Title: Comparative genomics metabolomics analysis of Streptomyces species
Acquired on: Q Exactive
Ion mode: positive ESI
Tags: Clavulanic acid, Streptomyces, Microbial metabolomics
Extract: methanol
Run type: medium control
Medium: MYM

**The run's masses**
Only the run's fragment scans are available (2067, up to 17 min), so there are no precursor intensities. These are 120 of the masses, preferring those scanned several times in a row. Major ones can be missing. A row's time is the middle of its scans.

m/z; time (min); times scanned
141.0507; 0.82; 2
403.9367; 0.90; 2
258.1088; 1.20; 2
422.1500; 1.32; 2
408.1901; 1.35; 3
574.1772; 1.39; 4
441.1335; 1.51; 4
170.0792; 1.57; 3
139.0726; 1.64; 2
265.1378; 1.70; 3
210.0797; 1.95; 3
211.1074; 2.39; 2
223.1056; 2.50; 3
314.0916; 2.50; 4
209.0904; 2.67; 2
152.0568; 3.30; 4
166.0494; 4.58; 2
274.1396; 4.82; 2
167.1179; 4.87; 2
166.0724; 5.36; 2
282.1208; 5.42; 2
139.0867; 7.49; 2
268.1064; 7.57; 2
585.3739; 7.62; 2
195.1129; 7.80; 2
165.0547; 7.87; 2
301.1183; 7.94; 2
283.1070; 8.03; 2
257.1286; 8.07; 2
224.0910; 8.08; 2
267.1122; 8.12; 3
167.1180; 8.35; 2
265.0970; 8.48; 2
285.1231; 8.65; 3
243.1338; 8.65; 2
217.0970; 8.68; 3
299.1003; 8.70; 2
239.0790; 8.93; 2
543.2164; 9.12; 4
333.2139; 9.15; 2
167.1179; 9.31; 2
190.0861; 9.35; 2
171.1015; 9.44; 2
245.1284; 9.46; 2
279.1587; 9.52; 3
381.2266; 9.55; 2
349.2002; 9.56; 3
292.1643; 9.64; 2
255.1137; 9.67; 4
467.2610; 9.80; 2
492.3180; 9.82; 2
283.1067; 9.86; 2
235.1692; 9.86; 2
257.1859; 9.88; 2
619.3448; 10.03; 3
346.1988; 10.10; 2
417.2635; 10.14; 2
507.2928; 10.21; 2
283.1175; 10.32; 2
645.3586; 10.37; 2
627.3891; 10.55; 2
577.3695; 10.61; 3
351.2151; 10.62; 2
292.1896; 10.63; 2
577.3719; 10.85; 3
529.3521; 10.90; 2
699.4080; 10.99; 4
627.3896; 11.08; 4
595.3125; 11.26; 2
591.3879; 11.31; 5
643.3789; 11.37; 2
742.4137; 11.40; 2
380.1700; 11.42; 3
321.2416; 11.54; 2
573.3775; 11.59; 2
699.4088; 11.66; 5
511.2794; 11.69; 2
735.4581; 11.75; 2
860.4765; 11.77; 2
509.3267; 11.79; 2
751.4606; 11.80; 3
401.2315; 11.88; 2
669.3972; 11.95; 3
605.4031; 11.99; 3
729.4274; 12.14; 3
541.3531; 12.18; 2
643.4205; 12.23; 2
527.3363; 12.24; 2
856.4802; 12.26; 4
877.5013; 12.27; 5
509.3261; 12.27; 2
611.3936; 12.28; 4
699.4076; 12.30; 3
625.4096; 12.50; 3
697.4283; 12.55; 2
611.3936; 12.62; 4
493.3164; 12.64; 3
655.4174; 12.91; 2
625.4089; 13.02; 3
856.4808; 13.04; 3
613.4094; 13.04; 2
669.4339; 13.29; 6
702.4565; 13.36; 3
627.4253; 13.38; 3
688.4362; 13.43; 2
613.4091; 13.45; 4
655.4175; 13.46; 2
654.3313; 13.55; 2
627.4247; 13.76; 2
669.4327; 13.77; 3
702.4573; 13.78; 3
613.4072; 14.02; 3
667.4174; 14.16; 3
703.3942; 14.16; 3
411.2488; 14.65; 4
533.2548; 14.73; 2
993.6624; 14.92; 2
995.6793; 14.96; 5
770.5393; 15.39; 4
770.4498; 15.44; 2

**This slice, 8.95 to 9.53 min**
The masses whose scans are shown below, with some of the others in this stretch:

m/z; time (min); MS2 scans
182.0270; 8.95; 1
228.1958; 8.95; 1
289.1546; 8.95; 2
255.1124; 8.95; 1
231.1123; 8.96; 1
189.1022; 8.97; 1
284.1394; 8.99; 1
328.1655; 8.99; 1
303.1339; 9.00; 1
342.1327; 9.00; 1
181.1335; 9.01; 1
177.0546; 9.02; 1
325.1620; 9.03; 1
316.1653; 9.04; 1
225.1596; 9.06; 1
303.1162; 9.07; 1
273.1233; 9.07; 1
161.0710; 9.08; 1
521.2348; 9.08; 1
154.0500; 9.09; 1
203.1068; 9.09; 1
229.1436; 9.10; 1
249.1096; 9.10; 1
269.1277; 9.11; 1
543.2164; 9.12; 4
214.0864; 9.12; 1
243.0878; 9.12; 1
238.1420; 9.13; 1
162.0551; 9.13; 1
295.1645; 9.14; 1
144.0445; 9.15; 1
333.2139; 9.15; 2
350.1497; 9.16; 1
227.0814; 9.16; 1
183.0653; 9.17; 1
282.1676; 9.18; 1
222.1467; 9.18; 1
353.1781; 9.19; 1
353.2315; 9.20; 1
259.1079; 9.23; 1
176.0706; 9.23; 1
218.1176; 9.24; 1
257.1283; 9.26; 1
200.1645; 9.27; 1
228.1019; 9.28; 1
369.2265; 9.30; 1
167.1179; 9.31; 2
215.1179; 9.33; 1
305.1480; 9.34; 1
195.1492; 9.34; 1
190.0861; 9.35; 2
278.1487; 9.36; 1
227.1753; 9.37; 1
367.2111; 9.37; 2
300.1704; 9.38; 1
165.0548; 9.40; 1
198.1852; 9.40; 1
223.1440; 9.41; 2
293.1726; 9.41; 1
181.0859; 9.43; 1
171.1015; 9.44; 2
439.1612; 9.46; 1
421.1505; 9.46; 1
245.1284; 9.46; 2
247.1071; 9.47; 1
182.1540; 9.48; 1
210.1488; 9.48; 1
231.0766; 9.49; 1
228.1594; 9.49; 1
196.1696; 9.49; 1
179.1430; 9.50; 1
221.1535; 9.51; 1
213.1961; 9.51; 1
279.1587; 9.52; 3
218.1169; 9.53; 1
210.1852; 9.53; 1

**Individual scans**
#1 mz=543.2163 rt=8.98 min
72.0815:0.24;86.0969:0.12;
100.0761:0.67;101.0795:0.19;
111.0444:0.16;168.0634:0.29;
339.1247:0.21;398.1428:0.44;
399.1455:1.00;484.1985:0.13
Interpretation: C22H36N2NaO12+; most likely C22H36N2O12 as [M+Na]+. No structure assigned. Another ion of the same compound would help confirm this.
Peak formulas, by exact mass: m/z 72.0815 C4H10N+ | m/z 86.0969 C5H12N+ | m/z 100.0761 C5H10NO+ | m/z 111.0444 C6H7O2+ | m/z 168.0634 C6H11NNaO3+ | m/z 398.1428 C16H25NNaO9+

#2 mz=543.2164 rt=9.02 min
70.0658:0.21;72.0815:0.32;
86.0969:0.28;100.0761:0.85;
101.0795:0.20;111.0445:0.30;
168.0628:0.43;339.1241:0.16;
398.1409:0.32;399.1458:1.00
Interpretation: C22H36N2NaO12+; most likely C22H36N2O12 as [M+Na]+. No structure assigned. Another ion of the same compound would help confirm this.
Peak formulas, by exact mass: m/z 70.0658 C4H8N+ | m/z 72.0815 C4H10N+ | m/z 86.0969 C5H12N+ | m/z 100.0761 C5H10NO+ | m/z 111.0445 C6H7O2+ | m/z 168.0628 C6H11NNaO3+ | m/z 339.1241 C20H19O5+

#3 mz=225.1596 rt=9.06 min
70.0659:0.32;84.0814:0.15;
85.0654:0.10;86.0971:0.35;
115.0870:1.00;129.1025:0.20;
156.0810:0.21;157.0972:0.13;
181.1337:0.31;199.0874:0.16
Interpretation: Best ion formula, uncertain: C12H21N2O2+. Another ion of the same compound would help confirm this.
Peak formulas, by exact mass: m/z 70.0659 C4H8N+ | m/z 84.0814 C5H10N+ | m/z 85.0654 C5H9O+ | m/z 86.0971 C5H12N+ | m/z 115.0870 C5H11N2O+ | m/z 129.1025 C6H13N2O+ (loss of C6H8O) | m/z 157.0972 C7H13N2O2+ (loss of C5H8) | m/z 181.1337 C10H17N2O+ (loss of C2H4O)

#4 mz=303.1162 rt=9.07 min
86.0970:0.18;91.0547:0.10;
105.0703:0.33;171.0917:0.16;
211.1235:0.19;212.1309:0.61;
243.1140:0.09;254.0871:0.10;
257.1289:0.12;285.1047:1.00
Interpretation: Small ions: 171.0917 C11H11N2+, 105.0703 C8H9+, 91.0547 C7H7+, 86.0970 C5H12N+. Commonly read as 86.0970 (leucine or isoleucine immonium), though other structures fit. No formula scored well. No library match.

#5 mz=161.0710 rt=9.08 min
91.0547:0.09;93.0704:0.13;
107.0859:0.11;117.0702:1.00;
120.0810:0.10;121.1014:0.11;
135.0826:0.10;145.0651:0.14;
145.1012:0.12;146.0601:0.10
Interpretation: Best ion formula, uncertain: C9H9N2O+.

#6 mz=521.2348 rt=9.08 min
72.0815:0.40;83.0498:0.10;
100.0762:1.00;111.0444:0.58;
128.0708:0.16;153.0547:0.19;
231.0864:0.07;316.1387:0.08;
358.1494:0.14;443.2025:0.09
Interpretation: Appears at about the same time as scan 1, and the two masses fit one molecule, C22H36N2O12, as [M+Na]+ there and [M+H]+ here. That would make the ion C22H37N2O12+.
Peak formulas, by exact mass: m/z 72.0815 C4H10N+ | m/z 83.0498 C5H7O+ | m/z 100.0762 C5H10NO+ | m/z 111.0444 C6H7O2+ | m/z 128.0708 C6H10NO2+ | m/z 153.0547 C8H9O3+ | m/z 231.0864 C10H15O6+ | m/z 316.1387 C14H22NO7+ | m/z 358.1494 C16H24NO8+ | m/z 443.2025 C20H31N2O9+ (loss of C2H6O3)

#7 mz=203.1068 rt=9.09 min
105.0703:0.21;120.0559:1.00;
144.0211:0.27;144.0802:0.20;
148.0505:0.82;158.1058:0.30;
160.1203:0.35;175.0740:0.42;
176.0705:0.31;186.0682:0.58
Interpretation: Best ion formula, uncertain: C13H15O2+. This spectrum alone may not be enough to confirm it.

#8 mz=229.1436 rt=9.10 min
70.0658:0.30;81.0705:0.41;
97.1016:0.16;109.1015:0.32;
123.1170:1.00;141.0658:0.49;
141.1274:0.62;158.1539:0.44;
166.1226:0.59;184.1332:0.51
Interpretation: Losses from the precursor: C5H8O4 to 97.1016. Small ions: 166.1226 C10H16NO+, 141.1274 C9H17O+, 123.1170 C9H15+, 109.1015 C8H13+, 97.1016 C7H13+, 81.0705 C6H9+, 70.0658 C4H8N+. Commonly read as 70.0658 (proline immonium), though other structures fit. No formula scored well. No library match.

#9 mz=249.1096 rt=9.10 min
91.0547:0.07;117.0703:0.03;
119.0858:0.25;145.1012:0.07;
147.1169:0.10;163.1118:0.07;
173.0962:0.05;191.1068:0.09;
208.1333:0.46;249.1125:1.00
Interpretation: Small ions: 163.1118 C11H15O+, 147.1169 C11H15+, 119.0858 C9H11+, 91.0547 C7H7+. No formula scored well. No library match.

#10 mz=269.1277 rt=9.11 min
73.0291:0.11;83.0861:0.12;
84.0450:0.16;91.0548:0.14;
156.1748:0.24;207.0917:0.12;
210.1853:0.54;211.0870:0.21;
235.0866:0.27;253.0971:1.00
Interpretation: Small ions: 91.0548 C7H7+, 84.0450 C4H6NO+, 83.0861 C6H11+. Commonly read as 84.0450 (glutamate or glutamine fragment), though other structures fit. No formula scored well. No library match.

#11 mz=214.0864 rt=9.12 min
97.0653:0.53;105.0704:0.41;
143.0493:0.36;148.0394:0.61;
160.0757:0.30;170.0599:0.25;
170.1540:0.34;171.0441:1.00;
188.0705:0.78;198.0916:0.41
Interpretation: Best ion formula, uncertain: C13H12NO2+. This spectrum alone may not be enough to confirm it.
Peak formulas, by exact mass: m/z 105.0704 C8H9+ | m/z 143.0493 C10H7O+ (loss of C3H5NO) | m/z 148.0394 C8H6NO2+ (loss of C5H6) | m/z 160.0757 C10H10NO+ (loss of C3H2O) | m/z 170.0599 C11H8NO+ (loss of C2H4O) | m/z 171.0441 C11H7O2+ (loss of C2H5N) | m/z 188.0705 C11H10NO2+ (loss of C2H2)

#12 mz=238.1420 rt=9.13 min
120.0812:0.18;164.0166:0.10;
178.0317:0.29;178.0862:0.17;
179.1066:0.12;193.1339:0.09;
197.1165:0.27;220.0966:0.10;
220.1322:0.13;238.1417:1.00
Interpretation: Losses from the precursor: H2O to 220.1322. No formula scored well. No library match.

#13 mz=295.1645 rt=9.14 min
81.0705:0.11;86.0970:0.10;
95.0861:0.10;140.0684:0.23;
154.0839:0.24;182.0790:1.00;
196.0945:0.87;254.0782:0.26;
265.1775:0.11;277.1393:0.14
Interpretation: Small ions: 95.0861 C7H11+, 86.0970 C5H12N+, 81.0705 C6H9+. No formula scored well. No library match.

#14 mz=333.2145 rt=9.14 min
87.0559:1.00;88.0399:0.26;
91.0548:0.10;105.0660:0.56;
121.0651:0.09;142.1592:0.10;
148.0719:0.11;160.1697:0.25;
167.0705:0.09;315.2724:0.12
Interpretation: Small ions: 160.1697 C9H22NO+, 142.1592 C9H20N+, 121.0651 C8H9O+, 105.0660 C3H9N2O2+, 91.0548 C7H7+, 88.0399 C3H6NO2+, 87.0559 C3H7N2O+. Ranked ion formulas (unconfirmed): C17H30N2NaO3+ 0.08. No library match.

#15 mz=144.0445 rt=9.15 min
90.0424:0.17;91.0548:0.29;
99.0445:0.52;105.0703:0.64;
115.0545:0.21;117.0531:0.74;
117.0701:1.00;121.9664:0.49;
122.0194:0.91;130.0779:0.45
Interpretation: Best ion formula, uncertain: C9H6NO+. Another ion of the same compound would help confirm this. Much of the strong signal is not assigned to this ion.

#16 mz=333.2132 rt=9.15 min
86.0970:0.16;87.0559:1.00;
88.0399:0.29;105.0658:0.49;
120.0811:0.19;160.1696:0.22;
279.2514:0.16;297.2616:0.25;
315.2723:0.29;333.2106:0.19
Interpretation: Small ions: 160.1696 C9H22NO+, 120.0811 C8H10N+, 105.0658 C3H9N2O2+, 88.0399 C3H6NO2+, 87.0559 C3H7N2O+, 86.0970 C5H12N+. Commonly read as 120.0811 (phenylalanine immonium), 86.0970 (leucine or isoleucine immonium), though other structures fit. Ranked ion formulas (unconfirmed): C14H29N4O5+ 0.35. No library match.

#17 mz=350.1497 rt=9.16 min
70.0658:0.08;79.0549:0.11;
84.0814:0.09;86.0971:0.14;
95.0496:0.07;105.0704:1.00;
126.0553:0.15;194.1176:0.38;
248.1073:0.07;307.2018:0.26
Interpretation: Small ions: 126.0553 C6H8NO2+, 105.0704 C8H9+, 95.0496 C6H7O+, 86.0971 C5H12N+, 84.0814 C5H10N+, 79.0549 C6H7+, 70.0658 C4H8N+. No formula scored well. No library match.

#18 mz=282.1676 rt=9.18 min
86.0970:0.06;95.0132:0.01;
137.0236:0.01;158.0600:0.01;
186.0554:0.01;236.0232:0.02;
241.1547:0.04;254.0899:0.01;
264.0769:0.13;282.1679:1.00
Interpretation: Small ions: 86.0970 C5H12N+. Commonly read as 86.0970 (leucine or isoleucine immonium), though other structures fit. No formula scored well. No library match.

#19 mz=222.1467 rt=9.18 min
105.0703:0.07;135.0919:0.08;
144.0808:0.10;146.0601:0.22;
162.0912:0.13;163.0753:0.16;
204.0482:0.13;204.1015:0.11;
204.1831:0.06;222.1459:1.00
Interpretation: Ion formula C11H21NNaO2+; adduct and structure open. Another ion of the same compound would help confirm this.

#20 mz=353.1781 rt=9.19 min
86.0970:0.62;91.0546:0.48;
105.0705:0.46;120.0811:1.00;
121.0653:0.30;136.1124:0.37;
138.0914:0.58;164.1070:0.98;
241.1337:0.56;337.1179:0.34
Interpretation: Small ions: 164.1070 C10H14NO+, 138.0914 C8H12NO+, 136.1124 C9H14N+, 121.0653 C8H9O+, 120.0811 C8H10N+, 105.0705 C8H9+, 91.0546 C7H7+, 86.0970 C5H12N+. Commonly read as 120.0811 (phenylalanine immonium), 91.0546 (benzyl or tropylium), 86.0970 (leucine or isoleucine immonium), though other structures fit. No formula scored well. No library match.

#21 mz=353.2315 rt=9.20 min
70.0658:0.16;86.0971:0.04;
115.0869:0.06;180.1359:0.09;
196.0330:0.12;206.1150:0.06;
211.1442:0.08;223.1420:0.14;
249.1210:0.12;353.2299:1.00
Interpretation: Small ions: 115.0869 C5H11N2O+, 86.0971 C5H12N+. Commonly read as 86.0971 (leucine or isoleucine immonium), though other structures fit. No formula scored well. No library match.

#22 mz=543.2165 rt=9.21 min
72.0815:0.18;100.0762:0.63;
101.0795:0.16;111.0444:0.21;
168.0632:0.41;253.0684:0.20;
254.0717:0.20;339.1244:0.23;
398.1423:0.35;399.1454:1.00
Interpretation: Best ion formula, uncertain: C22H36N2NaO12+. Another ion of the same compound would help confirm this.
Peak formulas, by exact mass: m/z 72.0815 C4H10N+ | m/z 100.0762 C5H10NO+ | m/z 111.0444 C6H7O2+ | m/z 168.0632 C6H11NNaO3+ | m/z 253.0684 C10H14NaO6+ | m/z 339.1244 C20H19O5+ | m/z 398.1423 C16H25NNaO9+

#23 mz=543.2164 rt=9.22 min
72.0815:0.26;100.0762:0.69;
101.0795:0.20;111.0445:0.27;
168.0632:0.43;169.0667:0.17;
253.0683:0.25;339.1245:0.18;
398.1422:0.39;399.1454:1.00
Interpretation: Best ion formula, uncertain: C22H36N2NaO12+. Another ion of the same compound would help confirm this.
Peak formulas, by exact mass: m/z 72.0815 C4H10N+ | m/z 100.0762 C5H10NO+ | m/z 111.0445 C6H7O2+ | m/z 168.0632 C6H11NNaO3+ | m/z 253.0683 C10H14NaO6+ | m/z 398.1422 C16H25NNaO9+

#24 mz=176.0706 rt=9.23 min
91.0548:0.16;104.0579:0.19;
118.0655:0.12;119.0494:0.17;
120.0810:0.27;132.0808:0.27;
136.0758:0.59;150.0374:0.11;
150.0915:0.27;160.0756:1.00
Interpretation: Ion formula C10H10NO2+; adduct and structure open.
Peak formulas, by exact mass: m/z 91.0548 C7H7+ (loss of C3H3NO2) | m/z 118.0655 C8H8N+ (loss of C2H2O2) | m/z 119.0494 C8H7O+ (loss of C2H3NO) | m/z 120.0810 C8H10N+ (loss of C2O2) | m/z 132.0808 C9H10N+ (loss of CO2)

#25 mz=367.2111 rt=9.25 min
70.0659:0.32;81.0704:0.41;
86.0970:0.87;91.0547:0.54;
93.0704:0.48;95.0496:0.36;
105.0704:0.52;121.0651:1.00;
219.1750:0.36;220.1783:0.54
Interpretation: Small ions: 121.0651 C8H9O+, 105.0704 C8H9+, 95.0496 C6H7O+, 93.0704 C7H9+, 91.0547 C7H7+, 86.0970 C5H12N+, 81.0704 C6H9+. Commonly read as 91.0547 (benzyl or tropylium), 86.0970 (leucine or isoleucine immonium), though other structures fit. No formula scored well. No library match.

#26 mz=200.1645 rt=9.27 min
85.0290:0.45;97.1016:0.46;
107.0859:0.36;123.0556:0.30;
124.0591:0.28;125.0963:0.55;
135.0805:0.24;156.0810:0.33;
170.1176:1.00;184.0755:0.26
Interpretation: Best ion formula, uncertain: C11H22NO2+.
Peak formulas, by exact mass: m/z 85.0290 C4H5O2+ | m/z 97.1016 C7H13+ | m/z 107.0859 C8H11+ | m/z 125.0963 C8H13O+ (loss of C3H9NO) | m/z 170.1176 C9H16NO2+ (loss of C2H6)

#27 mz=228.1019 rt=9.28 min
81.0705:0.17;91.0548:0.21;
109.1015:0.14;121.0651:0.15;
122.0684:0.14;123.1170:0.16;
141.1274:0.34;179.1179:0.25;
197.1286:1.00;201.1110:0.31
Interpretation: Small ions: 121.0651 C8H9O+, 91.0548 C7H7+, 81.0705 C6H9+. Commonly read as 91.0548 (benzyl or tropylium), though other structures fit. No formula scored well. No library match.

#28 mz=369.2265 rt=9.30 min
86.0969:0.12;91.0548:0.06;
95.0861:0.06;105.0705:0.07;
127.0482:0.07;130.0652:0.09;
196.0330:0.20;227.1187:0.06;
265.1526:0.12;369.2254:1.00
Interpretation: Small ions: 130.0652 C9H8N+, 105.0705 C8H9+, 95.0861 C7H11+, 91.0548 C7H7+, 86.0969 C5H12N+. Commonly read as 130.0652 (indole methylene), 91.0548 (benzyl or tropylium), 86.0969 (leucine or isoleucine immonium), though other structures fit. No formula scored well. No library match.

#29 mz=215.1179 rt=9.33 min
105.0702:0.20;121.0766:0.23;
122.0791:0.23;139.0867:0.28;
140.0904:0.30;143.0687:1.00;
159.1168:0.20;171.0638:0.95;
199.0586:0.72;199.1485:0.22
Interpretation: Ion formula C13H15N2O+; adduct and structure open. This scan alone may not settle the call. Much of the strong signal is not assigned to this ion.

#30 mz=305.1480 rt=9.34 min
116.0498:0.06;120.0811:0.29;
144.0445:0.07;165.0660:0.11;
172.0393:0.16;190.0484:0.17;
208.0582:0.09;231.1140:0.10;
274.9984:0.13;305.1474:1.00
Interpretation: Small ions: 120.0811 C8H10N+, 116.0498 C8H6N+. Commonly read as 120.0811 (phenylalanine immonium), though other structures fit. No formula scored well. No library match.

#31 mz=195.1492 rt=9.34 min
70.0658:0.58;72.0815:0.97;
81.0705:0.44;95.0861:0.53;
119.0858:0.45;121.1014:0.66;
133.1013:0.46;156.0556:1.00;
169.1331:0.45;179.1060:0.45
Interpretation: Best ion formula, uncertain: C11H19N2O+. Another ion of the same compound would help confirm this.
Peak formulas, by exact mass: m/z 70.0658 C4H8N+ | m/z 72.0815 C4H10N+ | m/z 81.0705 C6H9+ | m/z 95.0861 C7H11+ | m/z 119.0858 C9H11+ (loss of C2H8N2O) | m/z 121.1014 C9H13+ (loss of C2H6N2O) | m/z 133.1013 C10H13+ (loss of CH6N2O) | m/z 169.1331 C9H17N2O+ (loss of C2H2)

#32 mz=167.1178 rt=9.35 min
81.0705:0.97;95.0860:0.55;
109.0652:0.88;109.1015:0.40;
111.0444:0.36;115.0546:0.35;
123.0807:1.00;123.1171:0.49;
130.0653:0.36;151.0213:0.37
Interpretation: Best ion formula, uncertain: C9H15N2O+.
Peak formulas, by exact mass: m/z 81.0705 C6H9+ (loss of C3H6N2O) | m/z 95.0860 C7H11+ (loss of C2H4N2O) | m/z 109.0652 C7H9O+ (loss of C2H6N2) | m/z 109.1015 C8H13+ (loss of CH2N2O) | m/z 123.0807 C8H11O+ (loss of CH4N2)

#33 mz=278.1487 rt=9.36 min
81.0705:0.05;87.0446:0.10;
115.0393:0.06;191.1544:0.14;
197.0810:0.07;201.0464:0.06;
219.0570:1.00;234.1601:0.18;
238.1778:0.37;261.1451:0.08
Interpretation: Losses from the precursor: CO2 to 234.1601. Small ions: 115.0393 C5H7O3+, 87.0446 C4H7O2+, 81.0705 C6H9+. No formula scored well. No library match.

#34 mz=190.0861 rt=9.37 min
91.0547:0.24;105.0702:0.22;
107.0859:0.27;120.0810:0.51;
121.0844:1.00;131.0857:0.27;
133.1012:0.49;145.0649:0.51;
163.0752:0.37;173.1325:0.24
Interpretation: Best ion formula, uncertain: C11H12NO2+.
Peak formulas, by exact mass: m/z 91.0547 C7H7+ (loss of C4H5NO2) | m/z 105.0702 C8H9+ (loss of C3H3NO2) | m/z 107.0859 C8H11+ (loss of C3HNO2) | m/z 120.0810 C8H10N+ (loss of C3H2O2) | m/z 131.0857 C10H11+ (loss of CHNO2) | m/z 145.0649 C10H9O+ (loss of CH3NO) | m/z 163.0752 C10H11O2+ (loss of HCN)

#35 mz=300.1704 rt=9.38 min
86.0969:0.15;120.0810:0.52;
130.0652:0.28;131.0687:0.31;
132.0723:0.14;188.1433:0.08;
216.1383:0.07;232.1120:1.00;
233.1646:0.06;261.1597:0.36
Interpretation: Ranked ion formulas (unconfirmed): C17H22N3O2+ 0.74. If right, neutral C17H21N3O2, [M+H]+. Under C17H22N3O2+: assigned product ions: 261.1597 C15H21N2O2+, 233.1646 C14H21N2O+, 216.1383 C14H18NO+, 188.1433 C13H18N+, 130.0652 C9H8N+, 120.0810 C8H10N+, 86.0969 C5H12N+. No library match.

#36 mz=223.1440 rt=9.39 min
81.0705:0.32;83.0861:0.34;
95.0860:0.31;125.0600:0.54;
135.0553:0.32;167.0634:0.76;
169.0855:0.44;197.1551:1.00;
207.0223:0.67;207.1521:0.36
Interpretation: Ion formula C12H19N2O2+; adduct and structure open. Class: Carboxylic acids and derivatives. This scan alone may not settle the call.
Peak formulas, by exact mass: m/z 81.0705 C6H9+ | m/z 83.0861 C6H11+ | m/z 95.0860 C7H11+ | m/z 125.0600 C7H9O2+ (loss of C5H10N2) | m/z 135.0553 C7H7N2O+ (loss of C5H12O)

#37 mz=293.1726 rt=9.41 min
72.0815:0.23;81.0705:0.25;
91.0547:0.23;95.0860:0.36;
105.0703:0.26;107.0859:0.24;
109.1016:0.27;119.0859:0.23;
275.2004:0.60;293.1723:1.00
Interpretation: Small ions: 109.1016 C8H13+, 107.0859 C8H11+, 95.0860 C7H11+, 91.0547 C7H7+, 81.0705 C6H9+, 72.0815 C4H10N+. Commonly read as 91.0547 (benzyl or tropylium), though other structures fit. No formula scored well. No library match.

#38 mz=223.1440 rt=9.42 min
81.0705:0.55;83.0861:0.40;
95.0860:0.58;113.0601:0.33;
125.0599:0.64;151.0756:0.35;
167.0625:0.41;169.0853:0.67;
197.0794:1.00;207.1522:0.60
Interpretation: Ion formula C12H19N2O2+; adduct and structure open. This scan alone may not settle the call.
Peak formulas, by exact mass: m/z 81.0705 C6H9+ | m/z 83.0861 C6H11+ | m/z 95.0860 C7H11+ | m/z 113.0601 C6H9O2+ | m/z 125.0599 C7H9O2+ (loss of C5H10N2) | m/z 151.0756 C9H11O2+ (loss of C3H8N2)

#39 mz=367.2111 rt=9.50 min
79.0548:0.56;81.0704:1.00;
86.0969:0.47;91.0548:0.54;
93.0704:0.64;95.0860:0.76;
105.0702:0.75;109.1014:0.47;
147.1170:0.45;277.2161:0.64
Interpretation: Small ions: 147.1170 C11H15+, 109.1014 C8H13+, 105.0702 C8H9+, 95.0860 C7H11+, 93.0704 C7H9+, 91.0548 C7H7+, 86.0969 C5H12N+, 81.0704 C6H9+, 79.0548 C6H7+. Commonly read as 91.0548 (benzyl or tropylium), 86.0969 (leucine or isoleucine immonium), though other structures fit. No formula scored well. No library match.

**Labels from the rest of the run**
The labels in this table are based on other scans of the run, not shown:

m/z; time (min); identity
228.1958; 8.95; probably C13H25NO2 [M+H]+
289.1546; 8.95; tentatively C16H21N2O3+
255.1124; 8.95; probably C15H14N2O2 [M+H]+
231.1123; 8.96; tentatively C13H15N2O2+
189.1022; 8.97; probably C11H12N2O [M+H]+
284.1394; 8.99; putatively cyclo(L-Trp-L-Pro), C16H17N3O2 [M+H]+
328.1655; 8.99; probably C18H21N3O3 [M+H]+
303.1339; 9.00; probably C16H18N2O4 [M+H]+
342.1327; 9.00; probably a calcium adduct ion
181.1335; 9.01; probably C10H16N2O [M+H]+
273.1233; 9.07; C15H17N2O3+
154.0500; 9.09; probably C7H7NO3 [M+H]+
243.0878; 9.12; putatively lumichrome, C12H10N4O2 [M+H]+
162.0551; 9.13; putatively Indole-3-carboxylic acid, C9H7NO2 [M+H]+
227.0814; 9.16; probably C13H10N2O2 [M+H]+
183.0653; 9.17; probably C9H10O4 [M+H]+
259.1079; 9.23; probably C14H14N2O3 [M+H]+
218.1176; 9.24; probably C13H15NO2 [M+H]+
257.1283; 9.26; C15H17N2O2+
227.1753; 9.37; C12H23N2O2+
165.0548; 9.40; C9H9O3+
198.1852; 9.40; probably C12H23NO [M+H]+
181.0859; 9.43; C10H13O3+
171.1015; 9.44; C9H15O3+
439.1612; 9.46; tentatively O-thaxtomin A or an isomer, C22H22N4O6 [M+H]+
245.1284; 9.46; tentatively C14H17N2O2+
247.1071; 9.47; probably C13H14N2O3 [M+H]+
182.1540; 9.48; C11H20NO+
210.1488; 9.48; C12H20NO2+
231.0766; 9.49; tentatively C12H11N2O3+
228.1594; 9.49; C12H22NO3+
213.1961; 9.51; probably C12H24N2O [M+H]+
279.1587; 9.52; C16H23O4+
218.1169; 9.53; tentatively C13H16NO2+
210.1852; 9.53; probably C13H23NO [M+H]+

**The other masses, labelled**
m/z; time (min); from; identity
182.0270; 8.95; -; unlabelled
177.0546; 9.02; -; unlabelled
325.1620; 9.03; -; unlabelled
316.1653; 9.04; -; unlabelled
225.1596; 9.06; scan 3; tentatively C12H21N2O2+
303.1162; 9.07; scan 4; unlabelled
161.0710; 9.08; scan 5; tentatively C9H9N2O+
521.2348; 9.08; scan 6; probably C22H36N2O12 [M+H]+
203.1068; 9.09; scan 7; tentatively C13H15O2+
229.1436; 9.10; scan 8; unlabelled
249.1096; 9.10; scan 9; unlabelled
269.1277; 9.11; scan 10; unlabelled
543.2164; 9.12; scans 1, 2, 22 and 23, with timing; probably [M+Na]+ of the molecule that gives 521.2348 (C22H36N2O12)
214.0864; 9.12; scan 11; tentatively C13H12NO2+
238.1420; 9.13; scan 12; unlabelled
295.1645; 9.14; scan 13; unlabelled
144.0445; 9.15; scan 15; tentatively C9H6NO+ (the spectrum may be mixed)
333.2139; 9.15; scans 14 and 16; unlabelled
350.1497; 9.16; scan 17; unlabelled
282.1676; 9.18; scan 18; unlabelled
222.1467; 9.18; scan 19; probably C11H21NNaO2+
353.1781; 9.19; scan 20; unlabelled
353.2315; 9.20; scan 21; unlabelled
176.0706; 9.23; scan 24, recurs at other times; C10H10NO2+ (perhaps background, or a peak's tail)
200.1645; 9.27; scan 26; tentatively C11H22NO2+
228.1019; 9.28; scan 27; unlabelled
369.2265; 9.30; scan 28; unlabelled
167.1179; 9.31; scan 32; tentatively C9H15N2O+
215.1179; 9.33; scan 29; probably C13H15N2O+ (the spectrum may be mixed)
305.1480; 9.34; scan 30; unlabelled
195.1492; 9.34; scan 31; tentatively C11H19N2O+
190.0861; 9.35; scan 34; tentatively C11H12NO2+
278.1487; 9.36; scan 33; unlabelled
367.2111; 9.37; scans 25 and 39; unlabelled
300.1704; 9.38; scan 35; unlabelled
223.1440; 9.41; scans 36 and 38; probably C12H19N2O2+
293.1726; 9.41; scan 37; unlabelled
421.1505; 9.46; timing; probably [M+H-H2O]+ of the molecule that gives 439.1612 (tentatively O-thaxtomin A or an isomer)
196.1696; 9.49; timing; probably [M+H-NH3]+ of the molecule that gives 213.1961 (C12H24N2O)
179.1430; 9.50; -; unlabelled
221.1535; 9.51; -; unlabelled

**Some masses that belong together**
- At 9.08 min, 2 masses probably come from one molecule, C22H36N2O12: 521.2348 [M+H]+ and 543.2164 [M+Na]+.
- At 9.46 min, 2 masses probably come from one molecule, tentatively O-thaxtomin A or an isomer (C22H22N4O6): 439.1612 [M+H]+ and 421.1505 [M+H-H2O]+.
- At 9.51 min, 2 masses probably come from one molecule, C12H24N2O: 213.1961 [M+H]+ and 196.1696 [M+H-NH3]+.